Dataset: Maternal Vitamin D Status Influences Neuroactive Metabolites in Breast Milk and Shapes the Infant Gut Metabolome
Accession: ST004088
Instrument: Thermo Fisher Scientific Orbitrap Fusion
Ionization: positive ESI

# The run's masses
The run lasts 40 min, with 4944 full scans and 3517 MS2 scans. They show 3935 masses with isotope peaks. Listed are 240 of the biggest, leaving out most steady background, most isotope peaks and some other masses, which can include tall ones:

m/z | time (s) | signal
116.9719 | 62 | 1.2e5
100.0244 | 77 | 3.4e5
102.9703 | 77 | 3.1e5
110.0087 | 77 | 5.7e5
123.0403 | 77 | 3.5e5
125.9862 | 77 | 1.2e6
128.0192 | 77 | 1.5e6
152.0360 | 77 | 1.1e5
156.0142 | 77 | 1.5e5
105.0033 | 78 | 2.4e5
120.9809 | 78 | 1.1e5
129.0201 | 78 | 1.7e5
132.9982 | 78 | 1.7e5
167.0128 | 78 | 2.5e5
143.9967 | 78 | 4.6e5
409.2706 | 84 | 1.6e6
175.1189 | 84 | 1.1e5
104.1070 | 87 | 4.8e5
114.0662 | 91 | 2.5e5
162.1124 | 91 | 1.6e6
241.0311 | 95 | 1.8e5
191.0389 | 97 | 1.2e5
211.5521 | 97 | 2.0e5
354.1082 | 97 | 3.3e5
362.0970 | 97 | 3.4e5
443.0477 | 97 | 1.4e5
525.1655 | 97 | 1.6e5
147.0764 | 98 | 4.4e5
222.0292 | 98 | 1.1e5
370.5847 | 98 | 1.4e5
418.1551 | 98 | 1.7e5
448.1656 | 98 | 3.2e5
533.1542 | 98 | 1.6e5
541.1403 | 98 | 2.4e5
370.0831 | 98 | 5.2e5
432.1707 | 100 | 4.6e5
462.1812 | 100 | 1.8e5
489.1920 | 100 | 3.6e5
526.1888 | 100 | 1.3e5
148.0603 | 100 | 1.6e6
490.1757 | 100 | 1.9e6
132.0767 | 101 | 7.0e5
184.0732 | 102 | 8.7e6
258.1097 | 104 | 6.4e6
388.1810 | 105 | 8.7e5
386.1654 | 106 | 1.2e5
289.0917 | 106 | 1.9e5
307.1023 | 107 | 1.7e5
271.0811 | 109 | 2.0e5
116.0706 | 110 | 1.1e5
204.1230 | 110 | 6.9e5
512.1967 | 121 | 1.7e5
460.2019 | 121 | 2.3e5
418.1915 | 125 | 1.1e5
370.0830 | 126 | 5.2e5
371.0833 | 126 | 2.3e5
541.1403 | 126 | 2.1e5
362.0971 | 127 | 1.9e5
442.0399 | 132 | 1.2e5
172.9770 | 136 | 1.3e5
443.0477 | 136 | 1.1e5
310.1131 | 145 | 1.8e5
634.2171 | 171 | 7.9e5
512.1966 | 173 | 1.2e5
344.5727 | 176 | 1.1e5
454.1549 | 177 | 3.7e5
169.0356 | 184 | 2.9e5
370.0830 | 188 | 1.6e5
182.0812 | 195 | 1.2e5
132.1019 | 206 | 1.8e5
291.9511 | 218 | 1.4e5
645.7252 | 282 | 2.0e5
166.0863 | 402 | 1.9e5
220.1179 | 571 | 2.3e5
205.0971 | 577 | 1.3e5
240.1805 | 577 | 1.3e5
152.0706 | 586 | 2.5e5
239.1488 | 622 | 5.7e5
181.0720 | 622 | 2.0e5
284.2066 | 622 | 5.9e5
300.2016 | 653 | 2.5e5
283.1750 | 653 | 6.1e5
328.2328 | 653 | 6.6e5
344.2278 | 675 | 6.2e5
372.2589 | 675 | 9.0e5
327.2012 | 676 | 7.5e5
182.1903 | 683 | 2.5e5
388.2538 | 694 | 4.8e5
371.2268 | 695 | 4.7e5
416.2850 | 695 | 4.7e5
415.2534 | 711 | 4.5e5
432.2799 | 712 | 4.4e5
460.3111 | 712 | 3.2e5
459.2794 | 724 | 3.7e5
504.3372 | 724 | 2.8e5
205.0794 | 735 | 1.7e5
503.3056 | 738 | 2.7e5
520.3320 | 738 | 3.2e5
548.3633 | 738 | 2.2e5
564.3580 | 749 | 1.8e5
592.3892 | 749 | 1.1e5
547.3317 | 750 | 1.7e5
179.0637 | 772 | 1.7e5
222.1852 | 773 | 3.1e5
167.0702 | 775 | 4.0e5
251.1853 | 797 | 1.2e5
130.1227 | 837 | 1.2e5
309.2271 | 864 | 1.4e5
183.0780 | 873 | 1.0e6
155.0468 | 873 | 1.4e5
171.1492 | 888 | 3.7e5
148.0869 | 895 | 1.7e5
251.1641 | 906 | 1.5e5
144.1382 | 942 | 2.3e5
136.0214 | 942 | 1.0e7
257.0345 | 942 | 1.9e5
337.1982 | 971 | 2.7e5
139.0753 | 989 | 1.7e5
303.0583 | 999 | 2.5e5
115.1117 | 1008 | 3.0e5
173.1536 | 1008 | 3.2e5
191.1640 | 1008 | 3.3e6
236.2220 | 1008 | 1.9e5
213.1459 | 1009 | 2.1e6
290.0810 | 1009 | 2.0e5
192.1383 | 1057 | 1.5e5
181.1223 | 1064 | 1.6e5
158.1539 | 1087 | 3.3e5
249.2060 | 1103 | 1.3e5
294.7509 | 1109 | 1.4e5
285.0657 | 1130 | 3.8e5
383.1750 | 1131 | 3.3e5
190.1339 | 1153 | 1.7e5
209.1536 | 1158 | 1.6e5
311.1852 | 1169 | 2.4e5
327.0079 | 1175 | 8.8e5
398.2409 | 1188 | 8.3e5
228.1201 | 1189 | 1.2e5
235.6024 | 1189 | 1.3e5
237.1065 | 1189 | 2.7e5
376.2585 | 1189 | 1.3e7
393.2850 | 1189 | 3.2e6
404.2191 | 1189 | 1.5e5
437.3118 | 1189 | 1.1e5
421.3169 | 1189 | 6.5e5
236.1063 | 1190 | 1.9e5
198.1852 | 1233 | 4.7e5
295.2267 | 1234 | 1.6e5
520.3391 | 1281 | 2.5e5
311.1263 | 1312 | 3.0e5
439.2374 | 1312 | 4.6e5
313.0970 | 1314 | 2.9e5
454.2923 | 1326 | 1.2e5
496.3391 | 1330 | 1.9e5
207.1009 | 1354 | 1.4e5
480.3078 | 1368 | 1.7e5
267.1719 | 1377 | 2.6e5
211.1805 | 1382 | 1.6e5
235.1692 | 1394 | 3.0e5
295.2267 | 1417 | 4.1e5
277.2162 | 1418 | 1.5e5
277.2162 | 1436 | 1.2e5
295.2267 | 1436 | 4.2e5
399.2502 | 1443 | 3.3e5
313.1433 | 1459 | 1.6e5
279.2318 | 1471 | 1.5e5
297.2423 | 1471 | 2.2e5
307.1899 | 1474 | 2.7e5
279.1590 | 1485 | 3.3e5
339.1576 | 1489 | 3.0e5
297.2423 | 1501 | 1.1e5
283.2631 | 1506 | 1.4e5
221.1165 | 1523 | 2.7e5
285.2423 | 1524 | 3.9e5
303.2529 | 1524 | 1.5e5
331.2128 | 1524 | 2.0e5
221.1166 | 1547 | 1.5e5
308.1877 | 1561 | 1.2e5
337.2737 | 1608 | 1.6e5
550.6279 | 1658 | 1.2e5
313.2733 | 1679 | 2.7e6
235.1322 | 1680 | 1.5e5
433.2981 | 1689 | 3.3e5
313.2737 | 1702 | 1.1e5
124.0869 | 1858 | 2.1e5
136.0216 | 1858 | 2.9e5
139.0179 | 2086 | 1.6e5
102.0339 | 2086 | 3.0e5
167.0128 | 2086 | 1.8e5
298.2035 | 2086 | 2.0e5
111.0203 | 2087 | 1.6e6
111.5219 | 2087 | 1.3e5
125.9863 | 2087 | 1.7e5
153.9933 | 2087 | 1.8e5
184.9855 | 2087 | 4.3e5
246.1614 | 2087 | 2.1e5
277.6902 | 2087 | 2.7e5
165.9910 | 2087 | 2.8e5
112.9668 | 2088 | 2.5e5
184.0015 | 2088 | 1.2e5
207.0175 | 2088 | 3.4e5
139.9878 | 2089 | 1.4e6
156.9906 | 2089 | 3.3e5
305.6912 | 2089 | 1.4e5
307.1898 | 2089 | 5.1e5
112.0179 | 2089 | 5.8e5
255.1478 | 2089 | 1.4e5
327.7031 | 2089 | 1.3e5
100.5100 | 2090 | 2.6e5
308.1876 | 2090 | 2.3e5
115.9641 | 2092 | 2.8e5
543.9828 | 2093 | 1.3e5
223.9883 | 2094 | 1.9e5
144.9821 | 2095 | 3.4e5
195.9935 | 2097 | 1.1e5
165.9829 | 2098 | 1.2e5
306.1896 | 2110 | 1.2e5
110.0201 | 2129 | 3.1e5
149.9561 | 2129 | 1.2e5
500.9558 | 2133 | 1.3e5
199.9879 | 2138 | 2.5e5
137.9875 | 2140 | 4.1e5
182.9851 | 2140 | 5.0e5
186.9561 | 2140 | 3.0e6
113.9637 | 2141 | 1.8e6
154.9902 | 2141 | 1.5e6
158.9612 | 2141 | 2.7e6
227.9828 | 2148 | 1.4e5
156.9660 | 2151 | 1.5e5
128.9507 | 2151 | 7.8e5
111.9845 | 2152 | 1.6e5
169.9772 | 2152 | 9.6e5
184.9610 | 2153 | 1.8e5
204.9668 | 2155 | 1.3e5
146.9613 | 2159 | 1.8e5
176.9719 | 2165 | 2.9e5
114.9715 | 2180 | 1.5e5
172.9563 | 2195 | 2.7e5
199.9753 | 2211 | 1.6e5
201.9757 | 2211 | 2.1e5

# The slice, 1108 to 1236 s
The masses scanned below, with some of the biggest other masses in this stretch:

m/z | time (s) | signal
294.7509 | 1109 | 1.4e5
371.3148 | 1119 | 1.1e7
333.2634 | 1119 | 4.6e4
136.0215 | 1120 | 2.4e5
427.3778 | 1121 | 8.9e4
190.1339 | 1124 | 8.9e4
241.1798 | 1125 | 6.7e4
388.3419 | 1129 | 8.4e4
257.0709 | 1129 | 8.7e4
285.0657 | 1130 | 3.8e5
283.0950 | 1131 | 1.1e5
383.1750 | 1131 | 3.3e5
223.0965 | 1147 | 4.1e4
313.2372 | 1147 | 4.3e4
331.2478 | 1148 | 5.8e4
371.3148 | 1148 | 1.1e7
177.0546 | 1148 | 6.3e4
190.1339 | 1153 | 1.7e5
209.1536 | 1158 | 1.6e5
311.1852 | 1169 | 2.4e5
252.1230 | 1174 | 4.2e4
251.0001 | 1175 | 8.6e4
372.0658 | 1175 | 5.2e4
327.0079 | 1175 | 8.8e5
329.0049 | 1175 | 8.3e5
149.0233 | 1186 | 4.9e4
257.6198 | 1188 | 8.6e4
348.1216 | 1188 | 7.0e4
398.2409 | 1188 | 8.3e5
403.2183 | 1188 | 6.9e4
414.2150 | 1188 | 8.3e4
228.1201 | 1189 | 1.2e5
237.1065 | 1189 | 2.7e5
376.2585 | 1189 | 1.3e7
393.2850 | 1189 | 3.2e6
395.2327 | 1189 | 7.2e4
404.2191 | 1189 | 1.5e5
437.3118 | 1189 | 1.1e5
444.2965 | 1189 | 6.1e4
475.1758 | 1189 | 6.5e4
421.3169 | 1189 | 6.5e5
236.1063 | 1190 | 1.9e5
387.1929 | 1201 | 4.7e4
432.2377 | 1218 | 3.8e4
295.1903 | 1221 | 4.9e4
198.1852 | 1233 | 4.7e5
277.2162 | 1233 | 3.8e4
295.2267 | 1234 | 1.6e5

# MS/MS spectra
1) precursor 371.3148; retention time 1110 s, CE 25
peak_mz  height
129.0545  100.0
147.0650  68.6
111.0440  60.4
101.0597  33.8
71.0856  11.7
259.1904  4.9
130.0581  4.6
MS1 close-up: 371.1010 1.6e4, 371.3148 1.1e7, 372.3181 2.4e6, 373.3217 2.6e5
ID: [M+H]+ of Di(2-ethylhexyl) adipate (C22H42O4); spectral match. CCCCC(CC)COC(=O)CCCCC(=O)OCC(CC)CCCC.
Annotated peaks:
- 71.0856 C5H11+
- 101.0597 C5H9O2+
- 111.0440 C6H7O2+
- 129.0545 C6H9O3+
- 147.0650 C6H11O4+
- 259.1904 C14H27O4+ from *OC(=O)CCCCC(=O)OCC(CC)CCCC

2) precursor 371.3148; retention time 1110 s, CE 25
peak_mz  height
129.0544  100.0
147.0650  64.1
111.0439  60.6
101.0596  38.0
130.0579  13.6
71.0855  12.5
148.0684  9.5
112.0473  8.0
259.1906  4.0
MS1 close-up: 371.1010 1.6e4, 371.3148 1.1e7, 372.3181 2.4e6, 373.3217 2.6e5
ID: [M+H]+ of Di(2-ethylhexyl) adipate (C22H42O4); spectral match. CCCCC(CC)COC(=O)CCCCC(=O)OCC(CC)CCCC.
Annotated peaks:
- 71.0855 C5H11+
- 101.0596 C5H9O2+
- 111.0439 C6H7O2+
- 129.0544 C6H9O3+
- 147.0650 C6H11O4+
- 259.1906 C14H27O4+ from *OC(=O)CCCCC(=O)OCC(CC)CCCC

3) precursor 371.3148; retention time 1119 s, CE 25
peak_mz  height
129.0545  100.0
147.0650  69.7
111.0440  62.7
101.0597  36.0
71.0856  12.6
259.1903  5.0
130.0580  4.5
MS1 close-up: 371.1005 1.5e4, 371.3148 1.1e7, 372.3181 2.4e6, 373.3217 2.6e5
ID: Putatively Di(2-ethylhexyl) adipate (C22H42O4, [M+H]+): CCCCC(CC)COC(=O)CCCCC(=O)OCC(CC)CCCC.
Annotated peaks:
- 71.0856 C5H11+
- 101.0597 C5H9O2+
- 111.0440 C6H7O2+
- 129.0545 C6H9O3+
- 147.0650 C6H11O4+
- 259.1903 C14H27O4+ from *OC(=O)CCCCC(=O)OCC(CC)CCCC

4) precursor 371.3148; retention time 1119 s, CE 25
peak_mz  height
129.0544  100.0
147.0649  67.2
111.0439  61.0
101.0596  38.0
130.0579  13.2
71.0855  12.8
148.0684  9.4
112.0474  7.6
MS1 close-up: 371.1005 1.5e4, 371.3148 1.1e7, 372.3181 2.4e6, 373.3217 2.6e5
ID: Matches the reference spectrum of Di(2-ethylhexyl) adipate. Formula C22H42O4, ion [M+H]+, structure CCCCC(CC)COC(=O)CCCCC(=O)OCC(CC)CCCC. Stereochemistry is not determined.
Annotated peaks:
- 71.0855 C5H11+
- 101.0596 C5H9O2+
- 111.0439 C6H7O2+
- 129.0544 C6H9O3+
- 147.0649 C6H11O4+

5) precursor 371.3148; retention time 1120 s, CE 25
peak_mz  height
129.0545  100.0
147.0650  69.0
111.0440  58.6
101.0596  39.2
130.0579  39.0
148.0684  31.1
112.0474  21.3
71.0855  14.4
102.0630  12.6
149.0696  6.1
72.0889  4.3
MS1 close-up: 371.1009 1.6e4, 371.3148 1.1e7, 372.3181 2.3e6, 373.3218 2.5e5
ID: C22H42O4, [M+H]+: Di(2-ethylhexyl) adipate or an isomer (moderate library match). CCCCC(CC)COC(=O)CCCCC(=O)OCC(CC)CCCC.
Annotated peaks:
- 71.0855 C5H11+
- 101.0596 C5H9O2+
- 111.0440 C6H7O2+
- 129.0545 C6H9O3+
- 147.0650 C6H11O4+

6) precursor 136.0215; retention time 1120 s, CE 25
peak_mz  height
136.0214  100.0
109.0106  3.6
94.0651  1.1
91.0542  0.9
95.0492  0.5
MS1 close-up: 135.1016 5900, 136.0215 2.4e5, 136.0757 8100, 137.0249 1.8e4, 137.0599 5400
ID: The ion is C7H6NS+. Estimated probability 0.97.
Annotated peaks:
- 109.0106 C6H5S+ (loss of HCN)
- 136.0214 C7H6NS+ precursor

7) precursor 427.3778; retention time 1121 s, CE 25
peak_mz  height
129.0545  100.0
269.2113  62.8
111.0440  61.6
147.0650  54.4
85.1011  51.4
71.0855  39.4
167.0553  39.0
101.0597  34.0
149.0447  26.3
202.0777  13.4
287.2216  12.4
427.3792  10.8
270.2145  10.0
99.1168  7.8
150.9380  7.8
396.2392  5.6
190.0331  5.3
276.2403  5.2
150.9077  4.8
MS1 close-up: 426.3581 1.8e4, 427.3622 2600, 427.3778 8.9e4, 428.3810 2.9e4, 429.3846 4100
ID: C26H51O4+; most likely C26H50O4 as [M+H]+. No structure assigned. Estimated probability 0.99.
Chance of each structure for C26H50O4 [M+H]+:
- bis(8-methylnonyl) hexanedioate, CC(C)CCCCCCCOC(=O)CCCCC(=O)OCCCCCCCC(C)C 21%
- didecyl hexanedioate, CCCCCCCCCCOC(=O)CCCCC(=O)OCCCCCCCCCC 5%
- CC(C)CCCC(C)CCOC(=O)CCCCC(=O)OCCC(C)CCCC(C)C (in silico) 4%
- bis(5-methyl-2-propan-2-ylhexyl) hexanedioate, CC(C)CCC(COC(=O)CCCCC(=O)OCC(CCC(C)C)C(C)C)C(C)C 4%
- bis(2-ethyloctyl) hexanedioate, CCCCCCC(CC)COC(=O)CCCCC(=O)OCC(CC)CCCCCC 4%
- not listed 62%
Annotated peaks:
- 71.0855 C5H11+
- 85.1011 C6H13+
- 99.1168 C7H15+
- 101.0597 C5H9O2+
- 111.0440 C6H7O2+
- 129.0545 C6H9O3+
- 147.0650 C6H11O4+
- 269.2113 C16H29O3+ (loss of C10H22O)
- 287.2216 C16H31O4+ (loss of C10H20)
- 427.3792 C26H51O4+ precursor

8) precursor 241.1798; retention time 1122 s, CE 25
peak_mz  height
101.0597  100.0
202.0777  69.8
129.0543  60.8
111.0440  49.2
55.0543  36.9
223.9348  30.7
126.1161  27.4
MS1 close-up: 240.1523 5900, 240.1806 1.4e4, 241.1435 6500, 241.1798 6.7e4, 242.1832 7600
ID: The ion is C14H25O3+. Estimated probability 0.99.
Annotated peaks:
- 55.0543 C4H7+ (loss of C10H18O3)
- 101.0597 C5H9O2+ (loss of C9H16O)
- 111.0440 C6H7O2+ (loss of C8H18O)
- 129.0543 C6H9O3+ (loss of C8H16)

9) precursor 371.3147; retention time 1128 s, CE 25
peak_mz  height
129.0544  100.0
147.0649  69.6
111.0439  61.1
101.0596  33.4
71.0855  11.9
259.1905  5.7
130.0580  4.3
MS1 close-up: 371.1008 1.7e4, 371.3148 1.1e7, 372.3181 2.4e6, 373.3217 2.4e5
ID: Neutral formula C22H42O4 ([M+H]+); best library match Di(2-ethylhexyl) adipate, SMILES CCCCC(CC)COC(=O)CCCCC(=O)OCC(CC)CCCC.
Annotated peaks:
- 71.0855 C5H11+
- 101.0596 C5H9O2+
- 111.0439 C6H7O2+
- 129.0544 C6H9O3+
- 147.0649 C6H11O4+
- 259.1905 C14H27O4+ from *OC(=O)CCCCC(=O)OCC(CC)CCCC

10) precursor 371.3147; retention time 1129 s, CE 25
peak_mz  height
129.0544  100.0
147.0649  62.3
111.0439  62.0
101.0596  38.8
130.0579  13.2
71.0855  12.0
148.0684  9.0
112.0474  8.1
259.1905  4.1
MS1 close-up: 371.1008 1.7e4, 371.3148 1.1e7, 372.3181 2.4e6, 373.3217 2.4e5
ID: [M+H]+ of Di(2-ethylhexyl) adipate (C22H42O4); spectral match. CCCCC(CC)COC(=O)CCCCC(=O)OCC(CC)CCCC.
Annotated peaks:
- 71.0855 C5H11+
- 101.0596 C5H9O2+
- 111.0439 C6H7O2+
- 129.0544 C6H9O3+
- 147.0649 C6H11O4+
- 259.1905 C14H27O4+ from *OC(=O)CCCCC(=O)OCC(CC)CCCC

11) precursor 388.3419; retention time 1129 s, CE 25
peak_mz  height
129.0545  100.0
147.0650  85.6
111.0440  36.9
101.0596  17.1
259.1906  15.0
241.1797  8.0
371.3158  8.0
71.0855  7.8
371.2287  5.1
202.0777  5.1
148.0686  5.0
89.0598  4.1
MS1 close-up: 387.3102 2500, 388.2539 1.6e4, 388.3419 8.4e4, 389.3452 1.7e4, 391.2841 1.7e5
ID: Di(2-ethylhexyl) adipate, CCCCC(CC)COC(=O)CCCCC(=O)OCC(CC)CCCC or a close isomer (C22H42O4, [M+NH4]+). Estimated probability 0.94.
Chance of each structure for C22H42O4 [M+NH4]+:
- Di(2-ethylhexyl) adipate, CCCCC(CC)COC(=O)CCCCC(=O)OCC(CC)CCCC 46%
- not listed 54%
Annotated peaks:
- 71.0855 C5H11+
- 101.0596 C5H9O2+
- 111.0440 C6H7O2+
- 129.0545 C6H9O3+
- 147.0650 C6H11O4+
- 259.1906 C14H27O4+ (loss of C8H19N)
- 371.3158 C22H43O4+ (loss of NH3)

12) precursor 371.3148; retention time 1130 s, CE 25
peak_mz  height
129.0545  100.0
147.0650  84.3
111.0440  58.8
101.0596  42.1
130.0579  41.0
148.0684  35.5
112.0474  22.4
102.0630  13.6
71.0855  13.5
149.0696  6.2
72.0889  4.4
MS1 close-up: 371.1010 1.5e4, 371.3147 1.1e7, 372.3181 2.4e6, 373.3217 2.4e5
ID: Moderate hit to Di(2-ethylhexyl) adipate, CCCCC(CC)COC(=O)CCCCC(=O)OCC(CC)CCCC; C22H42O4 as [M+H]+. The formula is firmer than the structure.
Annotated peaks:
- 71.0855 C5H11+
- 101.0596 C5H9O2+
- 111.0440 C6H7O2+
- 129.0545 C6H9O3+
- 147.0650 C6H11O4+

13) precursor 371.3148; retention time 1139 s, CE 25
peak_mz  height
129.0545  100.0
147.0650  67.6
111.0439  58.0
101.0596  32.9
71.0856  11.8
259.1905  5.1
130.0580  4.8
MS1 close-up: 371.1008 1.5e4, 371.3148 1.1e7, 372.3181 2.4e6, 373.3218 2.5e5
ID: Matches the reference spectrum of Di(2-ethylhexyl) adipate. Formula C22H42O4, ion [M+H]+, structure CCCCC(CC)COC(=O)CCCCC(=O)OCC(CC)CCCC.
Annotated peaks:
- 71.0856 C5H11+
- 101.0596 C5H9O2+
- 111.0439 C6H7O2+
- 129.0545 C6H9O3+
- 147.0650 C6H11O4+
- 259.1905 C14H27O4+ from *OC(=O)CCCCC(=O)OCC(CC)CCCC

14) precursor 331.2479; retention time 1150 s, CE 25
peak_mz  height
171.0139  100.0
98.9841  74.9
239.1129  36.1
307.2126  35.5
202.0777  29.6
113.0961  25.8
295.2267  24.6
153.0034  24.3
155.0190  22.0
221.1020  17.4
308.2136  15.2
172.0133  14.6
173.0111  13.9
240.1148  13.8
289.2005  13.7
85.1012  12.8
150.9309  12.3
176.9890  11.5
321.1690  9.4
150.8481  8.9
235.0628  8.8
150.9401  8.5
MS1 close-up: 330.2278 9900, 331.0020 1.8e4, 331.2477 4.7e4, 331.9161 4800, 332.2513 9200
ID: Neutral losses: 2 H2O to 295.2267, C3H6 to 289.2005. Fragments with one fitting formula: 113.0961 C7H13O+, 85.1012 C6H13+.

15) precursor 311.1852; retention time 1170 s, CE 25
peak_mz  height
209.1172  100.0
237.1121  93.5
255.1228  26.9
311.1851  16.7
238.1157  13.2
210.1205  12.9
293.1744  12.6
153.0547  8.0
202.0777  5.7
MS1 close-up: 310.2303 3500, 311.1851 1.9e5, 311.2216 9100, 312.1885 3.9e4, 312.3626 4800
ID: Best ion formula, uncertain: C17H27O5+. Estimated probability 0.83.
Annotated peaks:
- 153.0547 C8H9O3+ (loss of C9H18O2)
- 209.1172 C12H17O3+ (loss of C5H10O2)
- 237.1121 C13H17O4+ (loss of C4H10O)
- 255.1228 C13H19O5+ (loss of C4H8)
- 293.1744 C17H25O4+ (loss of H2O)
- 311.1851 C17H27O5+ precursor

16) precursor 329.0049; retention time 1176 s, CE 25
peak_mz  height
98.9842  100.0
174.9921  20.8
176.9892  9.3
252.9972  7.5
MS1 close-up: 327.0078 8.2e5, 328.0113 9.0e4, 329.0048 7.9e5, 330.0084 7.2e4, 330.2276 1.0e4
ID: Best ion formula, uncertain: C9H19Cl3O4P+. What was isolated is the M+2 isotope of that ion.

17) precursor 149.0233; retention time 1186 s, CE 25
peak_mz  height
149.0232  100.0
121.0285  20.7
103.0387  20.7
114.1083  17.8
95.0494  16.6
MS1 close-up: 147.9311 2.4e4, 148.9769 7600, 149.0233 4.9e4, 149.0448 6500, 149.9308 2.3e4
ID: Best ion formula, uncertain: C8H5O3+. Possibly formed in the source.

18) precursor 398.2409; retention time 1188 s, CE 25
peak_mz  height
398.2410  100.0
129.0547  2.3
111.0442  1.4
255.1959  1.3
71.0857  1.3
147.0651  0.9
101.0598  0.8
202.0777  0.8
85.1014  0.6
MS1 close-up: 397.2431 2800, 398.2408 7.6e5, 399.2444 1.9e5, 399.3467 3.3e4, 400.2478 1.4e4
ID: Tentatively CC(C)(C)C(=O)Nc1cc(NC(=O)C(C)(C)C)cc(NC(=O)C(C)(C)C)c1 (C21H33N3O3, [M+Na]+). This ion alone may not settle the call. Estimated probability 0.61.
Annotated peaks:
- 71.0857 C5H11+
- 85.1014 C6H13+
- 101.0598 C5H9O2+
- 111.0442 C6H7O2+
- 129.0547 C6H9O3+
- 255.1959 C15H27O3+ (loss of C6H6N3Na)
- 398.2410 C21H33N3NaO3+ precursor

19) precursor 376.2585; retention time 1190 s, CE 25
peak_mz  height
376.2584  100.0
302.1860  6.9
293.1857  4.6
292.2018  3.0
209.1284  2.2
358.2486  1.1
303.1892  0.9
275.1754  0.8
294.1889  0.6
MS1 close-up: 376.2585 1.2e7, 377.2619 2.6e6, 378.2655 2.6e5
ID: Appears at about the same time as scan 18, and the two masses fit one molecule, C21H33N3O3, as [M+Na]+ there and [M+H]+ here. So this ion is probably C21H34N3O3+.
Annotated peaks:
- 209.1284 C11H17N2O2+ (loss of C10H17NO)
- 275.1754 C16H23N2O2+ (loss of C5H11NO)
- 292.2018 C16H26N3O2+ (loss of C5H8O)
- 293.1857 C16H25N2O3+ (loss of C5H9N)
- 302.1860 C17H24N3O2+ (loss of C4H10O)
- 358.2486 C21H32N3O2+ (loss of H2O)
- 376.2584 C21H34N3O3+ precursor

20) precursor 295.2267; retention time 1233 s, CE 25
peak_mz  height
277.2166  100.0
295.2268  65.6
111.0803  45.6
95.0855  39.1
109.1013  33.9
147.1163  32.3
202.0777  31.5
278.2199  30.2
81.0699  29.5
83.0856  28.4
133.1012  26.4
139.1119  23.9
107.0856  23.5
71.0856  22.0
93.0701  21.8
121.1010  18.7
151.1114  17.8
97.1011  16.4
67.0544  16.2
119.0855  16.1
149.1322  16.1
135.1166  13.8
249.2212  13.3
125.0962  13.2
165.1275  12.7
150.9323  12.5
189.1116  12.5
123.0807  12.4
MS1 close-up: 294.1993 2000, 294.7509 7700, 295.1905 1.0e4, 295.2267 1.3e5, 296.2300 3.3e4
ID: C18H31O3+; most likely C18H30O3 as [M+H]+. No structure assigned. Estimated probability 0.85.
Annotated peaks:
- 67.0544 C5H7+
- 71.0856 C5H11+
- 81.0699 C6H9+
- 83.0856 C6H11+
- 93.0701 C7H9+
- 95.0855 C7H11+
- 97.1011 C7H13+ (loss of C11H18O3)
- 107.0856 C8H11+ (loss of C10H20O3)
- 109.1013 C8H13+ (loss of C10H18O3)
- 111.0803 C7H11O+ (loss of C11H20O2)
- 119.0855 C9H11+ (loss of C9H20O3)
- 121.1010 C9H13+ (loss of C9H18O3)
- 123.0807 C8H11O+ (loss of C10H20O2)
- 125.0962 C8H13O+ (loss of C10H18O2)
- 133.1012 C10H13+ (loss of C8H18O3)
- 135.1166 C10H15+ (loss of C8H16O3)
- 139.1119 C9H15O+ (loss of C9H16O2)
- 147.1163 C11H15+ (loss of C7H16O3)
- 149.1322 C11H17+ (loss of C7H14O3)
- 151.1114 C10H15O+ (loss of C8H16O2)
- 165.1275 C11H17O+ (loss of C7H14O2)
- 249.2212 C17H29O+ (loss of CH2O2)
- 277.2166 C18H29O2+ (loss of H2O)
- 295.2268 C18H31O3+ precursor

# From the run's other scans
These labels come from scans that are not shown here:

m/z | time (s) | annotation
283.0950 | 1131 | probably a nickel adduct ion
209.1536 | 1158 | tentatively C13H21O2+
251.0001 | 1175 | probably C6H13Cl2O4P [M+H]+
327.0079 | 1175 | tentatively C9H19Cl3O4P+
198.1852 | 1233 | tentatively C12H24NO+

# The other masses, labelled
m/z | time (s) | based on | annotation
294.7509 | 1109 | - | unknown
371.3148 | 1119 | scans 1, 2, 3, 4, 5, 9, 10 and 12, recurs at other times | putatively Di(2-ethylhexyl) adipate, C22H42O4 [M+H]+, usually a lab contaminant (perhaps background, or a peak's tail)
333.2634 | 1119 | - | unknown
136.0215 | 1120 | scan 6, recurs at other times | C7H6NS+ (perhaps background, or a peak's tail)
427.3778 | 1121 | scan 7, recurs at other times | probably C26H50O4 [M+H]+ (perhaps background, or a peak's tail)
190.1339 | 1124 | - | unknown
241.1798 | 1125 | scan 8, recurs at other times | C14H25O3+ (perhaps background, or a peak's tail)
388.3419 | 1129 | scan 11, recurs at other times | Di(2-ethylhexyl) adipate or an isomer, C22H42O4 [M+NH4]+, usually a lab contaminant (perhaps background, or a peak's tail)
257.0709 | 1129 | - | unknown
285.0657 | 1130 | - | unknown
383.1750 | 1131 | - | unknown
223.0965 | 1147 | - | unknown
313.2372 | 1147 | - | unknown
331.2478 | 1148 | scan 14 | unknown
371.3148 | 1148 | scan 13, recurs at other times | putatively Di(2-ethylhexyl) adipate, C22H42O4 [M+H]+, usually a lab contaminant (perhaps background, or a peak's tail)
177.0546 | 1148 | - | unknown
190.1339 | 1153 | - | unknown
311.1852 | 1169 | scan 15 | tentatively C17H27O5+
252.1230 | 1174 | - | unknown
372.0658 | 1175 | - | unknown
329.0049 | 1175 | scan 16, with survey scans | probably an isotope peak of 327.0079
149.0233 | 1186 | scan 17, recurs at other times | tentatively C8H5O3+ (perhaps background, or a peak's tail)
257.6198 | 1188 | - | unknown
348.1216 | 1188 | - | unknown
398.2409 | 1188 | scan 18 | tentatively CC(C)(C)C(=O)Nc1cc(NC(=O)C(C)(C)C)cc(NC(=O)C(C)(C)C)c1, C21H33N3O3 [M+Na]+, usually a lab contaminant
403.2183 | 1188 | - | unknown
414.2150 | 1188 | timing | probably [M+K]+ of the molecule that gives 398.2409 (C21H33N3O3), usually a lab contaminant
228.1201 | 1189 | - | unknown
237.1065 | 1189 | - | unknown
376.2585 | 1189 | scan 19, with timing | probably [M+H]+ of the molecule that gives 398.2409 (C21H33N3O3), usually a lab contaminant
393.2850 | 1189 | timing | probably [M+NH4]+ of the molecule that gives 398.2409 (C21H33N3O3), usually a lab contaminant
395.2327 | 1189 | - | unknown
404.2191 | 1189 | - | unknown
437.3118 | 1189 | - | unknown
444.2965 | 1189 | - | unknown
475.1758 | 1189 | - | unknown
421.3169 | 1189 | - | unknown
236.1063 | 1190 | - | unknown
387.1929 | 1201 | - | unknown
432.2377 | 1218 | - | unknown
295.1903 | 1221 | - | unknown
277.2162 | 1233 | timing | probably [M+H-H2O]+ of the molecule that gives 295.2267 (C18H30O3)
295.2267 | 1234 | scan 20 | probably C18H30O3 [M+H]+

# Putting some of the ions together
- At 1188 s, 4 masses probably come from one molecule, tentatively CC(C)(C)C(=O)Nc1cc(NC(=O)C(C)(C)C)cc(NC(=O)C(C)(C)C)c1 (C21H33N3O3), usually a lab contaminant: 398.2409 [M+Na]+, 376.2585 [M+H]+, 393.2850 [M+NH4]+ and 414.2150 [M+K]+.
- At 1234 s, 2 masses probably come from one molecule, C18H30O3: 295.2267 [M+H]+ and 277.2162 [M+H-H2O]+.